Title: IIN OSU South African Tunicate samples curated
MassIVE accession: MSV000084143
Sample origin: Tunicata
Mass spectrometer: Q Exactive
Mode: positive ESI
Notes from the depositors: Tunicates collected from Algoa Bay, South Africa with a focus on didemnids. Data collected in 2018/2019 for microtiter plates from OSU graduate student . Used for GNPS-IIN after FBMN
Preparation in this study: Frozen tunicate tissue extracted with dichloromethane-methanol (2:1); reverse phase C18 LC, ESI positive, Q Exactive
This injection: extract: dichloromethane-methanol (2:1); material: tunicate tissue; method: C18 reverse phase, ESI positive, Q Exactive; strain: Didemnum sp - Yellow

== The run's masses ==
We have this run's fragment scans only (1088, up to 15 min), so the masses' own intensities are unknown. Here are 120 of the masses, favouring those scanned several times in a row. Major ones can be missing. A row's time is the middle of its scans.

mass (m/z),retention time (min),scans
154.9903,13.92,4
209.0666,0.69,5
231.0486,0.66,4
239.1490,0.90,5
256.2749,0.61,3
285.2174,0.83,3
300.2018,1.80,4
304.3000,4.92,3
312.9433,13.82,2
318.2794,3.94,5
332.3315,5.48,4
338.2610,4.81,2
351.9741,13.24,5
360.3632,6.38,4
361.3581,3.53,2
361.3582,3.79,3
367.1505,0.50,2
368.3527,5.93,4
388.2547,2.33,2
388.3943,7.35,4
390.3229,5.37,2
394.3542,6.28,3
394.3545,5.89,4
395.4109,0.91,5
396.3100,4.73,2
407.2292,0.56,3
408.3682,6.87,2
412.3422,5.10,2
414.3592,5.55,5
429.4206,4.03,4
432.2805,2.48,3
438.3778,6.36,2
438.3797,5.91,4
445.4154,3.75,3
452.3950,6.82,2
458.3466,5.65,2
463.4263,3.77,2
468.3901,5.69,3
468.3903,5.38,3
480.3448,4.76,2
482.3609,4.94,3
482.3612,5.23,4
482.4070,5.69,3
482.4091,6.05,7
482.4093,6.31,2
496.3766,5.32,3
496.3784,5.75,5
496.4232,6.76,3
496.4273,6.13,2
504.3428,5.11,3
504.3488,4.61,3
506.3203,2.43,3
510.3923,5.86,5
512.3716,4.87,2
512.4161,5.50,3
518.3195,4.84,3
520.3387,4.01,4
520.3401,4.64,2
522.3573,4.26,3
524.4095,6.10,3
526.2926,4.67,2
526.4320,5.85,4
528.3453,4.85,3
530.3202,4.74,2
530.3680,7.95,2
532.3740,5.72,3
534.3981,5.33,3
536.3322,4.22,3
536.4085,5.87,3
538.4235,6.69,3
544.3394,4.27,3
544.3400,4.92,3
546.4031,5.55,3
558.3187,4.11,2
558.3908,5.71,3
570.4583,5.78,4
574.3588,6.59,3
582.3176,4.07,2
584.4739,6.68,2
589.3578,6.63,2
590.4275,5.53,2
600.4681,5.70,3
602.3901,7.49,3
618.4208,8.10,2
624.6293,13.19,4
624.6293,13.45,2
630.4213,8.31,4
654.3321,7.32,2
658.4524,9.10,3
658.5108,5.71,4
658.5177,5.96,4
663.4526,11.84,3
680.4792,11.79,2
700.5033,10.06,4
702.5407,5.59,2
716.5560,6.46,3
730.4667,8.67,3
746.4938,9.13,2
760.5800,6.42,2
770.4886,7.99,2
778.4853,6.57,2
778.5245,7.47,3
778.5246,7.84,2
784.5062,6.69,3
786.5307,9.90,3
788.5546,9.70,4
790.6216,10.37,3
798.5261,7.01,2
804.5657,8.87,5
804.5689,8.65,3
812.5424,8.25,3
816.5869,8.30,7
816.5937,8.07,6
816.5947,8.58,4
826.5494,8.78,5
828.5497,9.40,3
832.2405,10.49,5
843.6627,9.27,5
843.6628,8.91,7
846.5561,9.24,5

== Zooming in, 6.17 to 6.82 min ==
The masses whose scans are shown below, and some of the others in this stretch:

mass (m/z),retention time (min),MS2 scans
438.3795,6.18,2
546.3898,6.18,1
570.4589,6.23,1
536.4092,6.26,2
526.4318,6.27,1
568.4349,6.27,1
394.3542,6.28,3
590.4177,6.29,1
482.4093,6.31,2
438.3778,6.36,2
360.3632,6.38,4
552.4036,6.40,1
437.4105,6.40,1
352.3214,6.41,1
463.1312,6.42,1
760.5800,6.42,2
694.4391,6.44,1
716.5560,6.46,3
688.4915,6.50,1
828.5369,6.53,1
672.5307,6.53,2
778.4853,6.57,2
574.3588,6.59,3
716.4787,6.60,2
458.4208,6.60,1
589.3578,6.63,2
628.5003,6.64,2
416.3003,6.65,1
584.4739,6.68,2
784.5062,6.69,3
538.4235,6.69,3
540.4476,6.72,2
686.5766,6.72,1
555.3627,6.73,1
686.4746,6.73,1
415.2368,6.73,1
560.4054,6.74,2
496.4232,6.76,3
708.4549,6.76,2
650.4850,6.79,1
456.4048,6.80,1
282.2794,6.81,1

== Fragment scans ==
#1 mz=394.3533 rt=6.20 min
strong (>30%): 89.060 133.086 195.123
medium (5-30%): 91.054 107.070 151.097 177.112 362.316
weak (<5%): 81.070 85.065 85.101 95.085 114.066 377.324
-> Ion C21H48NO5+, likely [M+NH4]+ of C21H44O5; structure open. (p = 0.95).
Annotated peaks:
- 85.101 = C6H13+
- 91.054 = C7H7+
- 107.070 = C4H11O3+
- 151.097 = C6H15O4+
- 195.123 = C8H19O5+ (loss of C13H29N)
Ranked candidates for C21H44O5 [M+NH4]+:
- 13% 2-[2-[2-(2-tridecoxyethoxy)ethoxy]ethoxy]ethanol, CCCCCCCCCCCCCOCCOCCOCCOCCO
- 6% 2-[2-[2-(2-tridecan-7-yloxyethoxy)ethoxy]ethoxy]ethanol, CCCCCCC(CCCCCC)OCCOCCOCCOCCO
- 4% CCCCCCCCCCCC(C)OCCOCCOCCOCCO (in silico)
- 77% not listed

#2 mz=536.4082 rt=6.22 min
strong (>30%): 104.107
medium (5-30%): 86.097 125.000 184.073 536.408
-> Likely the lipid LPC O-20:1 (C28H58NO6P, [M+H]+). (p = 0.87).
Annotated peaks:
- 86.097 = C5H12N+
- 104.107 = C5H14NO+
- 125.000 = C2H6O4P+
- 536.408 = C28H59NO6P+ (precursor)

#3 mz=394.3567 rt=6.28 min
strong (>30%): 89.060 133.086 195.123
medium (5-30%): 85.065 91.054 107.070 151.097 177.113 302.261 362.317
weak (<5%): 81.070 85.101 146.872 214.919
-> By mass alone: 133.086 C6H13O3+, 107.070 C4H11O3+, 91.054 C7H7+, 89.060 C4H9O2+, 85.065 C5H9O+. Possible markers: 133.086 (polyethylene glycol unit), 91.054 (benzyl or tropylium), 89.060 (polyethylene glycol unit).

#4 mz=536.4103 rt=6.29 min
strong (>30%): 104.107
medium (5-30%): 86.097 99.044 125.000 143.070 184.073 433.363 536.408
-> Tentatively the lipid LPC O-20:1 (C28H58NO6P, [M+H]+). (p = 0.90).
Annotated peaks:
- 86.097 = C5H12N+
- 99.044 = C5H7O2+
- 104.107 = C5H14NO+
- 125.000 = C2H6O4P+
- 143.070 = C7H11O3+
- 536.408 = C28H59NO6P+ (precursor)

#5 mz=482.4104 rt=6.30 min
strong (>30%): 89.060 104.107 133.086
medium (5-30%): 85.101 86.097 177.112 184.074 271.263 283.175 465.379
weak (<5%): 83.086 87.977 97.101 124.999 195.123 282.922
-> By mass alone: 133.086 C6H13O3+, 104.107 C5H14NO+, 89.060 C4H9O2+, 86.097 C5H12N+, 85.101 C6H13+. Possible markers: 133.086 (polyethylene glycol unit), 104.107 (choline), 89.060 (polyethylene glycol unit).

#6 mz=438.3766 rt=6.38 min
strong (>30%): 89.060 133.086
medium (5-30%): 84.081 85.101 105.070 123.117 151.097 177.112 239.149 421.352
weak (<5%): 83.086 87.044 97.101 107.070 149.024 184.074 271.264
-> Ion C23H52NO6+, likely [M+NH4]+ of C23H48O6; structure open. (p = 0.97). Class: Organooxygen compounds.
Annotated peaks:
- 85.101 = C6H13+
- 105.070 = C8H9+
- 123.117 = C9H15+
- 151.097 = C6H15O4+
- 239.149 = C10H23O6+ (loss of C13H29N)
- 421.352 = C23H49O6+ (loss of NH3)

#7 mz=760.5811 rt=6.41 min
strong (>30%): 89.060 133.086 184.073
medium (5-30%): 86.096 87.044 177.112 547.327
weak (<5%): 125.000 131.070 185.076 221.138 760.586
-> By mass alone: 133.086 C6H13O3+, 89.060 C4H9O2+, 87.044 C4H7O2+, 86.096 C5H12N+. Possible markers: 133.086 (polyethylene glycol unit), 89.060 (polyethylene glycol unit).

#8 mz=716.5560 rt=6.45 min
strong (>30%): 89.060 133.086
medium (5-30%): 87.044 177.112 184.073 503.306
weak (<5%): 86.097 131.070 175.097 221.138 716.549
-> Ion C36H78NO12+, likely [M+NH4]+ of C36H74O12; structure open. (p = 0.76). Class: Organooxygen compounds.
Annotated peaks:
- 87.044 = C4H7O2+
- 89.060 = C4H9O2+
- 133.086 = C6H13O3+
- 177.112 = C8H17O4+
- 221.138 = C10H21O5+
- 503.306 = C22H47O12+
- 716.549 = C36H78NO12+ (precursor)
Ranked candidates for C36H74O12 [M+NH4]+:
- 46% CCCCCCCCCCCCCCOCCOCCOCCOCCOCCOCCOCCOCCOCCOCCOCCO
- 54% not listed

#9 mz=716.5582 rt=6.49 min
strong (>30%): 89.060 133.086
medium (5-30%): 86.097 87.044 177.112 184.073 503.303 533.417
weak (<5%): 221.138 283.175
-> By mass alone: 133.086 C6H13O3+, 89.060 C4H9O2+, 87.044 C4H7O2+, 86.097 C5H12N+. Possible markers: 133.086 (polyethylene glycol unit), 89.060 (polyethylene glycol unit).

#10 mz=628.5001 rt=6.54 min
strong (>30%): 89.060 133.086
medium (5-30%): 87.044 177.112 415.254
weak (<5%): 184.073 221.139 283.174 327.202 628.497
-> Tentatively CCCCCCCCCCCCCCOCCOCCOCCOCCOCCOCCOCCOCCOCCO or a related isomer (C32H66O10, [M+NH4]+). (p = 0.65). Class: Organooxygen compounds.
Annotated peaks:
- 87.044 = C4H7O2+
- 89.060 = C4H9O2+
- 133.086 = C6H13O3+
- 177.112 = C8H17O4+
- 415.254 = C18H39O10+
- 628.497 = C32H70NO10+ (precursor)

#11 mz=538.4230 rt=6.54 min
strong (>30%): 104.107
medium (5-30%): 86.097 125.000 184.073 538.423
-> Ion C28H61NO6P+, likely [M+H]+ of C28H60NO6P; structure open. (p = 0.87). Class: Glycerophospholipids.
Annotated peaks:
- 86.097 = C5H12N+
- 104.107 = C5H14NO+
- 125.000 = C2H6O4P+
- 538.423 = C28H61NO6P+ (precursor)

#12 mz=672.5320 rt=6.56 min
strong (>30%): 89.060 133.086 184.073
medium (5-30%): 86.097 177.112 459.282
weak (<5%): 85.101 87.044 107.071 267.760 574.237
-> By mass alone: 133.086 C6H13O3+, 89.060 C4H9O2+, 86.097 C5H12N+. Possible markers: 133.086 (polyethylene glycol unit), 89.060 (polyethylene glycol unit).

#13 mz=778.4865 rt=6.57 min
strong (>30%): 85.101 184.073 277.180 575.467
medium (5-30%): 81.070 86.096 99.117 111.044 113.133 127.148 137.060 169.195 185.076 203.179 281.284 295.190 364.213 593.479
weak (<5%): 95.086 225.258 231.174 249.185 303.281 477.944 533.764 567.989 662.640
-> By mass alone: 169.195 C12H25+, 127.148 C9H19+, 113.133 C8H17+, 111.044 C6H7O2+, 99.117 C7H15+, 86.096 C5H12N+, 85.101 C6H13+, 81.070 C6H9+.

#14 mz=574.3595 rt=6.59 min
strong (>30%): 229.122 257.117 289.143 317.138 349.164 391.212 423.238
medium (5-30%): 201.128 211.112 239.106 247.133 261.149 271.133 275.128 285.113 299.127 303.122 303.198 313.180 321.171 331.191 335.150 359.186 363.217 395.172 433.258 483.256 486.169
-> No confident match or formula.

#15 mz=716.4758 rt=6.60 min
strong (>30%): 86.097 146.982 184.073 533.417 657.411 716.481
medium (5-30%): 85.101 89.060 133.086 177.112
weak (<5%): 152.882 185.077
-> By mass alone: 133.086 C6H13O3+, 89.060 C4H9O2+, 86.097 C5H12N+, 85.101 C6H13+. Possible markers: 89.060 (polyethylene glycol unit).

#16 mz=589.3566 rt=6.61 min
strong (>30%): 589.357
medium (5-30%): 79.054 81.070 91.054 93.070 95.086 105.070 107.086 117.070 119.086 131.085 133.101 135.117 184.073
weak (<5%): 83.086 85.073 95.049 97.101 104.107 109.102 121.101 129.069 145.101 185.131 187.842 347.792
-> By mass alone: 145.101 C11H13+, 135.117 C10H15+, 133.101 C10H13+, 131.085 C10H11+, 129.069 C10H9+, 121.101 C9H13+, 119.086 C9H11+, 117.070 C9H9+, 109.102 C8H13+, 107.086 C8H11+, 105.070 C8H9+, 104.107 C5H14NO+, 97.101 C7H13+, 95.086 C7H11+, 95.049 C6H7O+, 93.070 C7H9+, 91.054 C7H7+, 83.086 C6H11+, 81.070 C6H9+, 79.054 C6H7+. Possible markers: 91.054 (benzyl or tropylium).

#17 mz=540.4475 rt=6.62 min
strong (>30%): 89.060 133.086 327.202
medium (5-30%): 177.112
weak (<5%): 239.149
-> Tentatively CCCCCCCCCCCCCCOCCOCCOCCOCCOCCOCCOCCO or a related isomer (C28H58O8, [M+NH4]+). (p = 0.61). Class: Organooxygen compounds.
Annotated peaks:
- 239.149 = C10H23O6+
- 327.202 = C14H31O8+

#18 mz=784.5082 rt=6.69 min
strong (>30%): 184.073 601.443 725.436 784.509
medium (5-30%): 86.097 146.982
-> Likely the lipid PC 32:2;O2 (C40H76NO10P, [M+Na]+). (p = 0.75).
Annotated peaks:
- 86.097 = C5H12N+
- 146.982 = C2H5NaO4P+
- 725.436 = C37H67NaO10P+ (loss of C3H9N)
- 784.509 = C40H76NNaO10P+ (precursor)

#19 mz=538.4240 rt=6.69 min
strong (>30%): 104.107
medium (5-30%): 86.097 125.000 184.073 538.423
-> Ion C28H61NO6P+, likely [M+H]+ of C28H60NO6P; structure open. (p = 0.88).
Annotated peaks:
- 86.097 = C5H12N+
- 104.107 = C5H14NO+
- 125.000 = C2H6O4P+
- 538.423 = C28H61NO6P+ (precursor)

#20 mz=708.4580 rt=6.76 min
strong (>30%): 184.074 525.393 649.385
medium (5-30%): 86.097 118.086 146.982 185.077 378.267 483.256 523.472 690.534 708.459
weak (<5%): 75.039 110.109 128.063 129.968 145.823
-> Precursor loses C3H9N to 649.385. By mass alone: 118.086 C5H12NO2+, 86.097 C5H12N+.

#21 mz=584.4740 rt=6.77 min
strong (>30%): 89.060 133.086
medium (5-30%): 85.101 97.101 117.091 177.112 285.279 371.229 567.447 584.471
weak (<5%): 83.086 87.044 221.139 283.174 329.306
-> Tentatively CCCCCCCCCCCCCCOCCOCCOCCOCCOCCOCCOCCOCCO or a related isomer (C30H62O9, [M+NH4]+). (p = 0.65). Class: Organooxygen compounds.
Annotated peaks:
- 85.101 = C6H13+
- 89.060 = C4H9O2+
- 97.101 = C7H13+
- 117.091 = C6H13O2+
- 133.086 = C6H13O3+
- 177.112 = C8H17O4+
- 221.139 = C10H21O5+
- 285.279 = C18H37O2+
- 371.229 = C16H35O9+
- 567.447 = C30H63O9+ (loss of NH3)
- 584.471 = C30H66NO9+ (precursor)

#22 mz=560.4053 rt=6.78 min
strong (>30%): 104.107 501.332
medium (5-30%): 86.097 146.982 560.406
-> This mass peaks at the same time as that of scan 11, and together they fit one molecule, C28H60NO6P, as [M+H]+ there and [M+Na]+ here. Tentatively the lipid LPC O-20:0 (C28H60NO6P, [M+Na]+). (p = 0.52).
Annotated peaks:
- 86.097 = C5H12N+
- 104.107 = C5H14NO+
- 146.982 = C2H5NaO4P+
- 501.332 = C25H51NaO6P+ (loss of C3H9N)
- 560.406 = C28H60NNaO6P+ (precursor)

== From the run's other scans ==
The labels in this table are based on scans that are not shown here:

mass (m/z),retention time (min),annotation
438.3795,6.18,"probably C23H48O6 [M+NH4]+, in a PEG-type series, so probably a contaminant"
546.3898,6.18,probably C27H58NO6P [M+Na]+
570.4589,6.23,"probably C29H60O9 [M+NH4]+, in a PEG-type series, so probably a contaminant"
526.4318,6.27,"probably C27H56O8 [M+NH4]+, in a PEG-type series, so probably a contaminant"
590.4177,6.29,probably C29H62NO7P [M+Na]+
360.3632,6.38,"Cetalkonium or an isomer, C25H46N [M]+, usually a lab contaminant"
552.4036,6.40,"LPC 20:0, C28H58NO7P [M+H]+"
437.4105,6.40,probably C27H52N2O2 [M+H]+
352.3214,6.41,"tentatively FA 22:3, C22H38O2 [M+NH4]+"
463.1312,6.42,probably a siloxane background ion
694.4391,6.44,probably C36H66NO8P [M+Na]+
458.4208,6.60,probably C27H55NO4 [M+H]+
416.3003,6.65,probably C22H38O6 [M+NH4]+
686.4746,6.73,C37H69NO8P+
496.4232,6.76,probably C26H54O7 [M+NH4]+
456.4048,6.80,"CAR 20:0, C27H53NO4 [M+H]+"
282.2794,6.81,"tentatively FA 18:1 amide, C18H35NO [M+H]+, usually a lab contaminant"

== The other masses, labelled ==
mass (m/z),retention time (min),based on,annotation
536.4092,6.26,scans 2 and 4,"likely LPC O-20:1, C28H58NO6P [M+H]+"
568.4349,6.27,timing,probably [M+H]+ of the molecule that gives 590.4177 (C29H62NO7P)
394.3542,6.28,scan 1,"probably C21H44O5 [M+NH4]+, in a PEG-type series, so probably a contaminant"
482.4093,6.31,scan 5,not assigned
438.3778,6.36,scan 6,probably C23H48O6 [M+NH4]+
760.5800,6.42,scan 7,not assigned
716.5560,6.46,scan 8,probably C36H74O12 [M+NH4]+
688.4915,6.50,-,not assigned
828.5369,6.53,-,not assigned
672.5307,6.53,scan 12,not assigned
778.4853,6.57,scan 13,not assigned
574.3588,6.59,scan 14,not assigned
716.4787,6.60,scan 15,not assigned
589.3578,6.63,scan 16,not assigned
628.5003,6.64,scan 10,"tentatively CCCCCCCCCCCCCCOCCOCCOCCOCCOCCOCCOCCOCCOCCO or an isomer, C32H66O10 [M+NH4]+, usually a lab contaminant"
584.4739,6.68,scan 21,"tentatively CCCCCCCCCCCCCCOCCOCCOCCOCCOCCOCCOCCOCCO or an isomer, C30H62O9 [M+NH4]+, usually a lab contaminant"
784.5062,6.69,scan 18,"likely PC 32:2;O2, C40H76NO10P [M+Na]+"
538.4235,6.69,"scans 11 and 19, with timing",probably [M+H]+ of the molecule that gives 560.4054 (tentatively LPC O-20:0)
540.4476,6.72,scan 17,"tentatively CCCCCCCCCCCCCCOCCOCCOCCOCCOCCOCCOCCO or an isomer, C28H58O8 [M+NH4]+, usually a lab contaminant"
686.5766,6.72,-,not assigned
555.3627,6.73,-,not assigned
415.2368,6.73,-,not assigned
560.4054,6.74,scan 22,"tentatively LPC O-20:0, C28H60NO6P [M+Na]+"
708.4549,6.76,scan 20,not assigned
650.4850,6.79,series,"probably a PEG-type polymer or detergent, in a series with steps of C2H4O"

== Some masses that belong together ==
- At 6.29 min, 2 masses probably come from one molecule, C29H62NO7P: 590.4177 [M+Na]+ and 568.4349 [M+H]+.
- At 6.74 min, 2 masses probably come from one molecule, tentatively LPC O-20:0 (C28H60NO6P): 560.4054 [M+Na]+ and 538.4235 [M+H]+.